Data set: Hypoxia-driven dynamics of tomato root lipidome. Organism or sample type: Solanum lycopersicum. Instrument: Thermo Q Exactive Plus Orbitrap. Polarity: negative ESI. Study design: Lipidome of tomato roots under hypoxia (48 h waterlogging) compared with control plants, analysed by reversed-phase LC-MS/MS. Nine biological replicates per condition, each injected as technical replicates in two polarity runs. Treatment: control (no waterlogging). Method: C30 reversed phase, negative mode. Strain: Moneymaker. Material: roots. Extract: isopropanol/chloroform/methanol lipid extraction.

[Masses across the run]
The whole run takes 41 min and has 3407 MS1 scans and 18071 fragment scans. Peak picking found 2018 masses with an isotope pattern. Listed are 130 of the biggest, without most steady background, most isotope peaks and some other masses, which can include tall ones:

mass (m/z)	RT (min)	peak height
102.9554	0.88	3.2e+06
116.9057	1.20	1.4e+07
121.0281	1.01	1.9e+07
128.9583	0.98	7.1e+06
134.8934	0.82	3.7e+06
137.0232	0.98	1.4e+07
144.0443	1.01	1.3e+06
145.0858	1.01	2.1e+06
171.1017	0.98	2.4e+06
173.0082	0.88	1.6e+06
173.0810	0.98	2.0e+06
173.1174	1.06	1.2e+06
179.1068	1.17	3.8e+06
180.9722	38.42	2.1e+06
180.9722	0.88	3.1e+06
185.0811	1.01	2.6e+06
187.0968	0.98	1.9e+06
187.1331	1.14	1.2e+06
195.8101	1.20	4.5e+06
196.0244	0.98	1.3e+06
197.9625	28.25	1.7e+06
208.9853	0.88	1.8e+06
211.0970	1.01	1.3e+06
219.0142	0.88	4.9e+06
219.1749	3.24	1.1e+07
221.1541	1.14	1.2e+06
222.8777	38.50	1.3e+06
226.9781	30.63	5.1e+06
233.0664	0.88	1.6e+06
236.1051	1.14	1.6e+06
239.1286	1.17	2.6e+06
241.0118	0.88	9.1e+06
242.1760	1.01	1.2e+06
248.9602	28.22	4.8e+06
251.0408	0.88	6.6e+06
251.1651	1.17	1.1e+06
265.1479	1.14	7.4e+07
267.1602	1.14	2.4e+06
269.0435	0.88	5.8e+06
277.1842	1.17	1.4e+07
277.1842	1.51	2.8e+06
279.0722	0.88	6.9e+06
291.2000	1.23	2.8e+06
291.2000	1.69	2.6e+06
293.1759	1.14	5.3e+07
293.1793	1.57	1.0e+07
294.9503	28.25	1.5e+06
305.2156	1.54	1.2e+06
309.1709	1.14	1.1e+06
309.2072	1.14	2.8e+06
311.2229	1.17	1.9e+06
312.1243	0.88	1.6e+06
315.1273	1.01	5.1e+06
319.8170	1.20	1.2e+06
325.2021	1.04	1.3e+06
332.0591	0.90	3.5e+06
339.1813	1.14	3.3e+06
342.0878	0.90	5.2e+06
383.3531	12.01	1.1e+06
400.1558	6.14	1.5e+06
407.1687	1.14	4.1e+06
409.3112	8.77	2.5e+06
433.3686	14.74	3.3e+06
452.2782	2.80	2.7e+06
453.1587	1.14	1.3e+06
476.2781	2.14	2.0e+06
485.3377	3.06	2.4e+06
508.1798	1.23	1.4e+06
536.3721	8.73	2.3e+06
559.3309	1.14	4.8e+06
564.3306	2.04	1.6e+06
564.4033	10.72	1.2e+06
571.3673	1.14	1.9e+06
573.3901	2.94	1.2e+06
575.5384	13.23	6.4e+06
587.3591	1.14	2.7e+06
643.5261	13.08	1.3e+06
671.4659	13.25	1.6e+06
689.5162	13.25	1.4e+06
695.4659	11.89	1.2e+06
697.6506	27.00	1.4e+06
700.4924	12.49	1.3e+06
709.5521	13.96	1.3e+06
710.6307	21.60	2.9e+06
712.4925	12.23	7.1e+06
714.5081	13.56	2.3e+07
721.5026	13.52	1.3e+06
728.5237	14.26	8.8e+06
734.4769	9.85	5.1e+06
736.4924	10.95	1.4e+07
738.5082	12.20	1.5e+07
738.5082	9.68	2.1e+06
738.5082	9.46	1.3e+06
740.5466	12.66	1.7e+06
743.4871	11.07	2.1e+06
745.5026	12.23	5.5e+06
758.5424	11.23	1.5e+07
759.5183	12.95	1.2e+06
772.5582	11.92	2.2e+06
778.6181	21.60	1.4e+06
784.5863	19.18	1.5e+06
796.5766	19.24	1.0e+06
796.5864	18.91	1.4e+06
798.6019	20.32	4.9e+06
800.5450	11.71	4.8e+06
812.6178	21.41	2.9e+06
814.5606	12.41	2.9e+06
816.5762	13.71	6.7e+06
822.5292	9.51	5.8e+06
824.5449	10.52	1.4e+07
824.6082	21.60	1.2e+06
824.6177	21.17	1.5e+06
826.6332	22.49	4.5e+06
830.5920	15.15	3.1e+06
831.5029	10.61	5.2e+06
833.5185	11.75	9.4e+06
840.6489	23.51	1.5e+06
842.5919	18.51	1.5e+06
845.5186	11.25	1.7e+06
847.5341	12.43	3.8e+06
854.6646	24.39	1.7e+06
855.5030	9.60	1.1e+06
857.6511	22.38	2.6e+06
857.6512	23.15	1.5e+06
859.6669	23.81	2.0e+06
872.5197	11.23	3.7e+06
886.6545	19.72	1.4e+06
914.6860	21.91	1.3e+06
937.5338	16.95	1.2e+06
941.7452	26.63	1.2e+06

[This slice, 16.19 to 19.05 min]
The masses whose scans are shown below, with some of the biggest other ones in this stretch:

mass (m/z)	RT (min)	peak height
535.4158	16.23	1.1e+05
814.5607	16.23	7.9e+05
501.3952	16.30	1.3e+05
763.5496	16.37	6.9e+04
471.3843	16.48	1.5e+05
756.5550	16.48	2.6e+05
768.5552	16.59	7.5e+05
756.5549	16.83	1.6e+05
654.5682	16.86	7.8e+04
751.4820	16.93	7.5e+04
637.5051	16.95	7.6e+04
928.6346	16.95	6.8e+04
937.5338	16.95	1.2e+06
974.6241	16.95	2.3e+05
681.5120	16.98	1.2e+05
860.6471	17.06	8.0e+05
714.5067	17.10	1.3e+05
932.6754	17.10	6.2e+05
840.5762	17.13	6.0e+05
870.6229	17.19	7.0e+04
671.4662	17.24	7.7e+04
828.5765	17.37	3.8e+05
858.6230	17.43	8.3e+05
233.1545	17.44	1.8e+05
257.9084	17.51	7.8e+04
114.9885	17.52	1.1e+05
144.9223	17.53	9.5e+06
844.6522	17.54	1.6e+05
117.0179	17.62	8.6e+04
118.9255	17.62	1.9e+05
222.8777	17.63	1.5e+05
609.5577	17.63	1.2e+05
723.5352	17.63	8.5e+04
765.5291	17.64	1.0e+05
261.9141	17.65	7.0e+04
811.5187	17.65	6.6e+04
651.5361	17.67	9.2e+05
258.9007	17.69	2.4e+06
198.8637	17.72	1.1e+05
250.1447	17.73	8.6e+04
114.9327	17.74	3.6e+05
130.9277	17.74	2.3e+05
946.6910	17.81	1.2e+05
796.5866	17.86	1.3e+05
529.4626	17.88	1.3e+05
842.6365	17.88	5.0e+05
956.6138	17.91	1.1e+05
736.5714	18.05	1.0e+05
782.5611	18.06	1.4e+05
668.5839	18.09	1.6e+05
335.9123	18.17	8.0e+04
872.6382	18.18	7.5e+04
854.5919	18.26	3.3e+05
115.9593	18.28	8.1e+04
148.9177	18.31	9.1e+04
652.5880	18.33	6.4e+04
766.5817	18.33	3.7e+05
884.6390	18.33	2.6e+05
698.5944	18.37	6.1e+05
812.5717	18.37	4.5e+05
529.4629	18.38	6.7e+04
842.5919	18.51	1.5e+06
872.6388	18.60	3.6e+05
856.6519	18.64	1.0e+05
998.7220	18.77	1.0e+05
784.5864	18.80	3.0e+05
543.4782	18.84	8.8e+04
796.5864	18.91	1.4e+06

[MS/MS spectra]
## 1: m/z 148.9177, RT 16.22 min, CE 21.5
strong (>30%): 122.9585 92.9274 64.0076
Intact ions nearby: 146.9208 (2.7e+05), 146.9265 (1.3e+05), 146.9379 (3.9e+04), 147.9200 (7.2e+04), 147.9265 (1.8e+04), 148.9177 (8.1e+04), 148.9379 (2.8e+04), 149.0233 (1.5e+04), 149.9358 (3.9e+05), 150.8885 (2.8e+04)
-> Reads as inorganic or metal-containing ion. This scan alone may not settle the call. Confidence 0.78.

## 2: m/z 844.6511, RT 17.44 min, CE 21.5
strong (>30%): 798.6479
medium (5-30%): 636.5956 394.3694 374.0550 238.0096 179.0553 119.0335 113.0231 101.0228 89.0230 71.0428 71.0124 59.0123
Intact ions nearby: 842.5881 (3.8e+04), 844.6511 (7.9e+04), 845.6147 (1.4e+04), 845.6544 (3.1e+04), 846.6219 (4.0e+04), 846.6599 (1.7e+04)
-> Composition C47H90NO11-; not identified further. Confidence 0.98.
Annotated peaks: 179.0553: C6H11O6- | 394.3694: C25H48NO2- | 798.6479: C46H88NO9- loss of CH2O2

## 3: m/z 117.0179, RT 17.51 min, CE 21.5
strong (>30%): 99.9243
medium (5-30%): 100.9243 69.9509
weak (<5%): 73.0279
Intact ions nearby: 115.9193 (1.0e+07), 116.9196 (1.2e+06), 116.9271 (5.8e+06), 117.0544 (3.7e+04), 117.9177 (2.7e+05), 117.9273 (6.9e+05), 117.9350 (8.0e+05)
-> Reads as inorganic or metal-containing ion. Confidence 0.80. The spectrum may be mixed.

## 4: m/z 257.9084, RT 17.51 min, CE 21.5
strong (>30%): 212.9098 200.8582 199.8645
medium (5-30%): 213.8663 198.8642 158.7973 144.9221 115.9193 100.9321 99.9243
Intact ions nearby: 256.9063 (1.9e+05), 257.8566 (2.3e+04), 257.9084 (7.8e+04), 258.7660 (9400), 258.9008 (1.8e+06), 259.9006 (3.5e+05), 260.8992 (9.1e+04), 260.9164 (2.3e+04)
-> Reads as inorganic or metal-containing ion. Confidence 0.80.

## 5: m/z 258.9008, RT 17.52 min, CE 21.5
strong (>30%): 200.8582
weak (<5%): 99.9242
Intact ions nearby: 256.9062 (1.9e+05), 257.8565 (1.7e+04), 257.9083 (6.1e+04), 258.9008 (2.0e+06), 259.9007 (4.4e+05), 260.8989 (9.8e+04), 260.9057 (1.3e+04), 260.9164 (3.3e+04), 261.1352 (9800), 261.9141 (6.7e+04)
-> Reads as inorganic or metal-containing ion. This scan alone may not settle the call. Confidence 0.78.

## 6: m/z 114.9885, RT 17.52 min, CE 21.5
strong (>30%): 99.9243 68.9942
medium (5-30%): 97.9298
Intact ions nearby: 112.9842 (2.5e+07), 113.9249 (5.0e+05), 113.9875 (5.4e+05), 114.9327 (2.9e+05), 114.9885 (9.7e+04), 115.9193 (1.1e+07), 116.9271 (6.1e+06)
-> Reads as inorganic or metal-containing ion. This scan alone may not settle the call. Confidence 0.78. The spectrum may be mixed.

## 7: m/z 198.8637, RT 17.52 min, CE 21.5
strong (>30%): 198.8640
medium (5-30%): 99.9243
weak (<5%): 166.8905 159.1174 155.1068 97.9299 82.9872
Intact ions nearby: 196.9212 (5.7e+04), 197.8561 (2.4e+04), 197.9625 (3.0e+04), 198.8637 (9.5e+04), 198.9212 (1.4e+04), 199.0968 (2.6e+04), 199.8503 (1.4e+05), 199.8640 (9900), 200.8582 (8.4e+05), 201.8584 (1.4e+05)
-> Reads as inorganic or metal-containing ion. Confidence 0.80.

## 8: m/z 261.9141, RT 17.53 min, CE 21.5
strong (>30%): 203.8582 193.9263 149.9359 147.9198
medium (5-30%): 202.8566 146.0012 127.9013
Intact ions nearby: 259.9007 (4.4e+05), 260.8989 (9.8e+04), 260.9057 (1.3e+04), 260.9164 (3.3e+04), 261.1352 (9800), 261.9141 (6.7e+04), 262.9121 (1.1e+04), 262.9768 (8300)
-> Reads as inorganic or metal-containing ion. Confidence 0.80.

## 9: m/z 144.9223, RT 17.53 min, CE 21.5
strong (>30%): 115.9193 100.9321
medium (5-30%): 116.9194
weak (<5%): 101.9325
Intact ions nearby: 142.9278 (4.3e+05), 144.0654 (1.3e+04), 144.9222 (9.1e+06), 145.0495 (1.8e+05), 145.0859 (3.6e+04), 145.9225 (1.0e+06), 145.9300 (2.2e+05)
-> Reads as inorganic or metal-containing ion. Confidence 0.80.

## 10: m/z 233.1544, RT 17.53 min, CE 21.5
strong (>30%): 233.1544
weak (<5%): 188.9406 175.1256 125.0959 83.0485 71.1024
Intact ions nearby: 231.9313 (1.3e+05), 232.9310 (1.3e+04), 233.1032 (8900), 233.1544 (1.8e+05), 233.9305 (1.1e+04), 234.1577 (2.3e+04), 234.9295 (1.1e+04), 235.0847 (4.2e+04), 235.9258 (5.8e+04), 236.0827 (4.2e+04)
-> Reads as inorganic or metal-containing ion. This scan alone may not settle the call. Confidence 0.78.

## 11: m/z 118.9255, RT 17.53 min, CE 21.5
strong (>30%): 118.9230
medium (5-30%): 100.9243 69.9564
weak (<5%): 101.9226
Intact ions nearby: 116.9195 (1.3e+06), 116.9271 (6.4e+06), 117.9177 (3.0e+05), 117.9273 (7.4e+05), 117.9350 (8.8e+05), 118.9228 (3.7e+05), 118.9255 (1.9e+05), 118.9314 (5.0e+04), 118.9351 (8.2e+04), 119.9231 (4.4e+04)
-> Reads as inorganic or metal-containing ion. Confidence 0.80.

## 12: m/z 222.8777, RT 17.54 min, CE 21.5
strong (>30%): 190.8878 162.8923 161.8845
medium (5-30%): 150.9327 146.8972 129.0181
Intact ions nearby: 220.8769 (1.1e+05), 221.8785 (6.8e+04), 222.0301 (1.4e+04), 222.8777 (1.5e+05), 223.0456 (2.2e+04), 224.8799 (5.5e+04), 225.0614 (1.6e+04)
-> Reads as inorganic or metal-containing ion. Confidence 0.80.

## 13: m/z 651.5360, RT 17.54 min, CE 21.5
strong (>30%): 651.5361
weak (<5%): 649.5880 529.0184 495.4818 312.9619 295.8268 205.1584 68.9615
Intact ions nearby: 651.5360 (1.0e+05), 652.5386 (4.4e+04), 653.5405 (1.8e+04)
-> Tentative composition C43H71O4-. This scan alone may not settle the call.

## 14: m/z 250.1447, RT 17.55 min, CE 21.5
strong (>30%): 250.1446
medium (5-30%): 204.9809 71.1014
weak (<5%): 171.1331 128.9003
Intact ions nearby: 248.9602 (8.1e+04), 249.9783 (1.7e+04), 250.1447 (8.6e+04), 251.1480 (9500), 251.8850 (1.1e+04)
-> Reads as inorganic or metal-containing ion. This scan alone may not settle the call. Confidence 0.78.

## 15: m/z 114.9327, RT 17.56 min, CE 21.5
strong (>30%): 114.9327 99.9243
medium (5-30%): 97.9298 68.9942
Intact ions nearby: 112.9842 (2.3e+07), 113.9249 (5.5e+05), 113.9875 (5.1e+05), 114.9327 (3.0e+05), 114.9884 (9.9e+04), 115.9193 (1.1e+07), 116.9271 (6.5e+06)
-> Reads as inorganic or metal-containing ion. This scan alone may not settle the call. Confidence 0.78.

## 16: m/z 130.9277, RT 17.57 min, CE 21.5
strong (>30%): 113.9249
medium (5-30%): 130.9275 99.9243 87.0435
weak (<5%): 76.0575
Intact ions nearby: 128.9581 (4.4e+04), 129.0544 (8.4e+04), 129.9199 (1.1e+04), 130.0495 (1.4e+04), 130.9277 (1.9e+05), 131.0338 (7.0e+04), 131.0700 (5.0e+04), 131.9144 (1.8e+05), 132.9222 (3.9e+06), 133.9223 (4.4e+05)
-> Reads as inorganic or metal-containing ion. Confidence 0.80.

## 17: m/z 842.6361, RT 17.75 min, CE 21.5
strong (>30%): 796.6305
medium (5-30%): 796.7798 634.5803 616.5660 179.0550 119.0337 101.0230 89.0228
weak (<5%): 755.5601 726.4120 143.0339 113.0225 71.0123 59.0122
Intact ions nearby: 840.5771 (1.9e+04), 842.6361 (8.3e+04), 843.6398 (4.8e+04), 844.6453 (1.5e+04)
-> Composition C47H88NO11-; not identified further. Confidence 1.00.
Annotated peaks: 179.0550: C6H11O6- | 616.5660: C40H74NO3- | 796.6305: C46H86NO9- loss of CH2O2

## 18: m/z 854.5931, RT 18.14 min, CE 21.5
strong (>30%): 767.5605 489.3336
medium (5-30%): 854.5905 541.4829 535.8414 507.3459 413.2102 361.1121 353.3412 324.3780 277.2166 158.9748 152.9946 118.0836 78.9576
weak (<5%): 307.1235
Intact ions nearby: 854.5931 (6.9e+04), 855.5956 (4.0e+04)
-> C47H85NO10P-; most likely C47H86NO10P as [M-H]-. No structure assigned. Confidence 0.98.
Annotated peaks: 277.2166: C18H29O2- | 353.3412: C23H45O2- | 413.2102: C21H34O6P- | 489.3336: C26H50O6P- | 507.3459: C26H52O7P- | 541.4829: C33H65O5- | 767.5605: C44H80O8P- loss of C3H5NO2 | 854.5905: C47H85NO10P- (precursor)

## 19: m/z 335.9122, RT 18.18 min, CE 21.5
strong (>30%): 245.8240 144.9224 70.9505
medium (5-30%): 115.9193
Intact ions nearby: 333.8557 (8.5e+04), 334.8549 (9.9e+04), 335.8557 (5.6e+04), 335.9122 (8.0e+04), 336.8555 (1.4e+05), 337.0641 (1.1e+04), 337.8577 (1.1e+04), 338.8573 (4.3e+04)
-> Reads as inorganic or metal-containing ion. Confidence 0.65.

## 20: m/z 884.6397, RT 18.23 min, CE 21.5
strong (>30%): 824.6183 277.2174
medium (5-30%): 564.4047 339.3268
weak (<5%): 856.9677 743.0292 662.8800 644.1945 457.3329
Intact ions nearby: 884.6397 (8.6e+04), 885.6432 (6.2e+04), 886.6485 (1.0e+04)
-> Level 3: PC 18:3_22:0 | C48H90NO8P | [M+HCOO]-.
Annotated peaks: 277.2174: C18H29O2- | 339.3268: C22H43O2- | 564.4047: C29H59NO7P- | 824.6183: C47H87NO8P- loss of C2H4O2

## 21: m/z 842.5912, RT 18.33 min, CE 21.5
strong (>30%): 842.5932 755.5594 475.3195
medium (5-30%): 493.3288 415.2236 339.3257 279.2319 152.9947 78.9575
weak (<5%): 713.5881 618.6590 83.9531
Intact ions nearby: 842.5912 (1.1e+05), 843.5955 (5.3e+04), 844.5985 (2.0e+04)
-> C46H85NO10P-; most likely C46H86NO10P as [M-H]-. No structure assigned. Confidence 1.00.
Annotated peaks: 279.2319: C18H31O2- | 339.3257: C22H43O2- | 475.3195: C25H48O6P- | 493.3288: C25H50O7P- | 755.5594: C43H80O8P- loss of C3H5NO2 | 842.5932: C46H85NO10P- (precursor)

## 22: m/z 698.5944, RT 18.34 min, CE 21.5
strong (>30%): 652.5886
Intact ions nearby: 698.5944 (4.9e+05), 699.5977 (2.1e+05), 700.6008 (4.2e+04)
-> Composition C41H80NO7-; not identified further. Confidence 1.00.
Annotated peaks: 652.5886: C40H78NO5- loss of CH2O2

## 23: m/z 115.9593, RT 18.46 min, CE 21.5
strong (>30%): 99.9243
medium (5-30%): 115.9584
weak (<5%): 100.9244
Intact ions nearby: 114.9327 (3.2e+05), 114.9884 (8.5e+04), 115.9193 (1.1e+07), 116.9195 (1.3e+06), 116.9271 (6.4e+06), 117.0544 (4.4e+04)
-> Reads as inorganic or metal-containing ion. This scan alone may not settle the call. Confidence 0.78. The spectrum may be mixed.

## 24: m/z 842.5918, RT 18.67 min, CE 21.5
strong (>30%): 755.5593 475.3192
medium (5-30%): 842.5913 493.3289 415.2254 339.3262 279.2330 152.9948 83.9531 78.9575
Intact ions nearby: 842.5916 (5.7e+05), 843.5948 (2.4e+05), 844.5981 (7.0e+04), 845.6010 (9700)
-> C46H85NO10P-; most likely C46H86NO10P as [M-H]-. No structure assigned. Confidence 1.00. Class: Glycerophospholipids.
Annotated peaks: 152.9948: C3H6O5P- | 279.2330: C18H31O2- | 339.3262: C22H43O2- | 415.2254: C21H36O6P- | 475.3192: C25H48O6P- | 493.3289: C25H50O7P- | 755.5593: C43H80O8P- loss of C3H5NO2 | 842.5913: C46H85NO10P- (precursor)

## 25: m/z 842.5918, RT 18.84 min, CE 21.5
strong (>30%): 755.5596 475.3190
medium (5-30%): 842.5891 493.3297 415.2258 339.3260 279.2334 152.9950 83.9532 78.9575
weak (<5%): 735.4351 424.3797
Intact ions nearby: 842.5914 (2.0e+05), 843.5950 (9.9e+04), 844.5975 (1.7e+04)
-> Composition C46H85NO10P-; not identified further. Confidence 1.00.
Annotated peaks: 152.9950: C3H6O5P- | 279.2334: C18H31O2- | 339.3260: C22H43O2- | 415.2258: C21H36O6P- | 475.3190: C25H48O6P- | 493.3297: C25H50O7P- | 755.5596: C43H80O8P- loss of C3H5NO2 | 842.5891: C46H85NO10P- (precursor)

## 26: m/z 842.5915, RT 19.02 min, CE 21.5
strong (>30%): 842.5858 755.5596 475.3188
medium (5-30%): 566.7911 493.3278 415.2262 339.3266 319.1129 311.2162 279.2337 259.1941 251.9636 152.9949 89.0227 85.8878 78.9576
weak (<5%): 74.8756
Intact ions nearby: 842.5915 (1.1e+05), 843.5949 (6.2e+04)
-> The fragments point to phosphatidylserine: PS 18:2_22:0, C46H86NO10P, [M-H]-. Double-bond positions are not determined.
Annotated peaks: 152.9949: C3H6O5P- | 279.2337: C18H31O2- | 319.1129: C24H15O- | 339.3266: C22H43O2- | 415.2262: C21H36O6P- | 475.3188: C25H48O6P- | 755.5596: C43H80O8P- loss of C3H5NO2 | 842.5858: C46H85NO10P- (precursor)

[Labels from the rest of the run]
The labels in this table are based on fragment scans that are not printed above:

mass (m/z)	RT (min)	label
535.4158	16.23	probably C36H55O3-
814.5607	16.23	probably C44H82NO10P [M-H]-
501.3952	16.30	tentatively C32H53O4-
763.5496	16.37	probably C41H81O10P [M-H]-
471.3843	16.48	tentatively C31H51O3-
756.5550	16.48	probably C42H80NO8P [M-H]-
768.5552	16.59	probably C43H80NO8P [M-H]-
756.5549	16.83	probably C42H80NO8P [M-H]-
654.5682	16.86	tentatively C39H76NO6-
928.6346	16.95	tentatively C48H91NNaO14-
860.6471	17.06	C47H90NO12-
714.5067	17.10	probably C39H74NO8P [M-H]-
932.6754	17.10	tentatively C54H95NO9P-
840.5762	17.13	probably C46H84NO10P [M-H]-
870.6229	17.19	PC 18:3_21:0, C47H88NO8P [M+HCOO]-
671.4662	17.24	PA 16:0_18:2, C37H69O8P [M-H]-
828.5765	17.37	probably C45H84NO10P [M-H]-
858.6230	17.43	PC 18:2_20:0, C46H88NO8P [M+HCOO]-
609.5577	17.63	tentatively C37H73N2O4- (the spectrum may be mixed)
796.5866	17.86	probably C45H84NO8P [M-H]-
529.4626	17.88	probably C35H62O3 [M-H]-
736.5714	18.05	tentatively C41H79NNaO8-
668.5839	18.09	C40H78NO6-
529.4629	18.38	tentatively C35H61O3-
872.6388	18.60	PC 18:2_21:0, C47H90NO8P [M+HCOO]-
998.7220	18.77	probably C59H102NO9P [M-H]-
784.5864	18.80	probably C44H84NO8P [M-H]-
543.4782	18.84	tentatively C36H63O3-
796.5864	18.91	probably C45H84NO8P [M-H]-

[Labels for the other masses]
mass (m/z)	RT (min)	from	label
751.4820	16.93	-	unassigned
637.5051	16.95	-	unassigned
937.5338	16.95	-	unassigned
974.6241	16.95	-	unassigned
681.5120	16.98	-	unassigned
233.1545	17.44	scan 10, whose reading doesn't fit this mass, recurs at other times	unassigned (perhaps background, or a peak's tail)
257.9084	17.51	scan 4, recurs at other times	probably an inorganic or metal-containing ion (perhaps background, or a peak's tail)
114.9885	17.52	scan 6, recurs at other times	probably an inorganic or metal-containing ion (perhaps background, or a peak's tail)
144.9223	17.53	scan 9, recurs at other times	probably an inorganic or metal-containing ion (perhaps background, or a peak's tail)
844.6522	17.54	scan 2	C47H90NO11-
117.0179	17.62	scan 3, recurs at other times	probably an inorganic or metal-containing ion (perhaps background, or a peak's tail)
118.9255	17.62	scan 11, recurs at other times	probably an inorganic or metal-containing ion (perhaps background, or a peak's tail)
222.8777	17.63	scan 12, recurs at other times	probably an inorganic or metal-containing ion (perhaps background, or a peak's tail)
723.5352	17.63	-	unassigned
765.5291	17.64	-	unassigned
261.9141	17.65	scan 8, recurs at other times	probably an inorganic or metal-containing ion (perhaps background, or a peak's tail)
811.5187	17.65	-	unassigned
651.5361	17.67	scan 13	tentatively C43H71O4-
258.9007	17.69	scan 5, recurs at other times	probably an inorganic or metal-containing ion (perhaps background, or a peak's tail)
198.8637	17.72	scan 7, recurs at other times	probably an inorganic or metal-containing ion (perhaps background, or a peak's tail)
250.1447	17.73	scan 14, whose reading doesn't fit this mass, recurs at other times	unassigned (perhaps background, or a peak's tail)
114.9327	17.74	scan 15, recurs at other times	probably an inorganic or metal-containing ion (perhaps background, or a peak's tail)
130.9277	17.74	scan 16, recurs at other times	probably an inorganic or metal-containing ion (perhaps background, or a peak's tail)
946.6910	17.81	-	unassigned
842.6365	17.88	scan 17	C47H88NO11-
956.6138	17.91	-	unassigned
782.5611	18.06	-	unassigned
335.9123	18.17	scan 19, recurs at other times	probably an inorganic or metal-containing ion (perhaps background, or a peak's tail)
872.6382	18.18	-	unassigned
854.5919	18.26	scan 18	probably C47H86NO10P [M-H]-
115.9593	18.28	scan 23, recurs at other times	probably an inorganic or metal-containing ion (perhaps background, or a peak's tail)
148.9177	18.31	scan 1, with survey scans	probably an isotope peak of 146.9204
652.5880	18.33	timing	probably [M-H]- of the molecule that gives 698.5944 (C40H79NO5)
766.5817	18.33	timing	probably [M+HCOO+HCOONa]- of the molecule that gives 698.5944 (C40H79NO5)
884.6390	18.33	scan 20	PC 18:3_22:0, C48H90NO8P [M+HCOO]-
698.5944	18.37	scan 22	C41H80NO7-, which with 652.5880 and 766.5817 fits [M+HCOO]- of C40H79NO5
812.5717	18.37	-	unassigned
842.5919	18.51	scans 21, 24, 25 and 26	PS 18:2_22:0, C46H86NO10P [M-H]-
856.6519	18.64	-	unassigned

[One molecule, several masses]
- At 18.37 min, 3 masses probably come from one molecule, C40H79NO5: 698.5944 [M+HCOO]-, 652.5880 [M-H]- and 766.5817 [M+HCOO+HCOONa]-.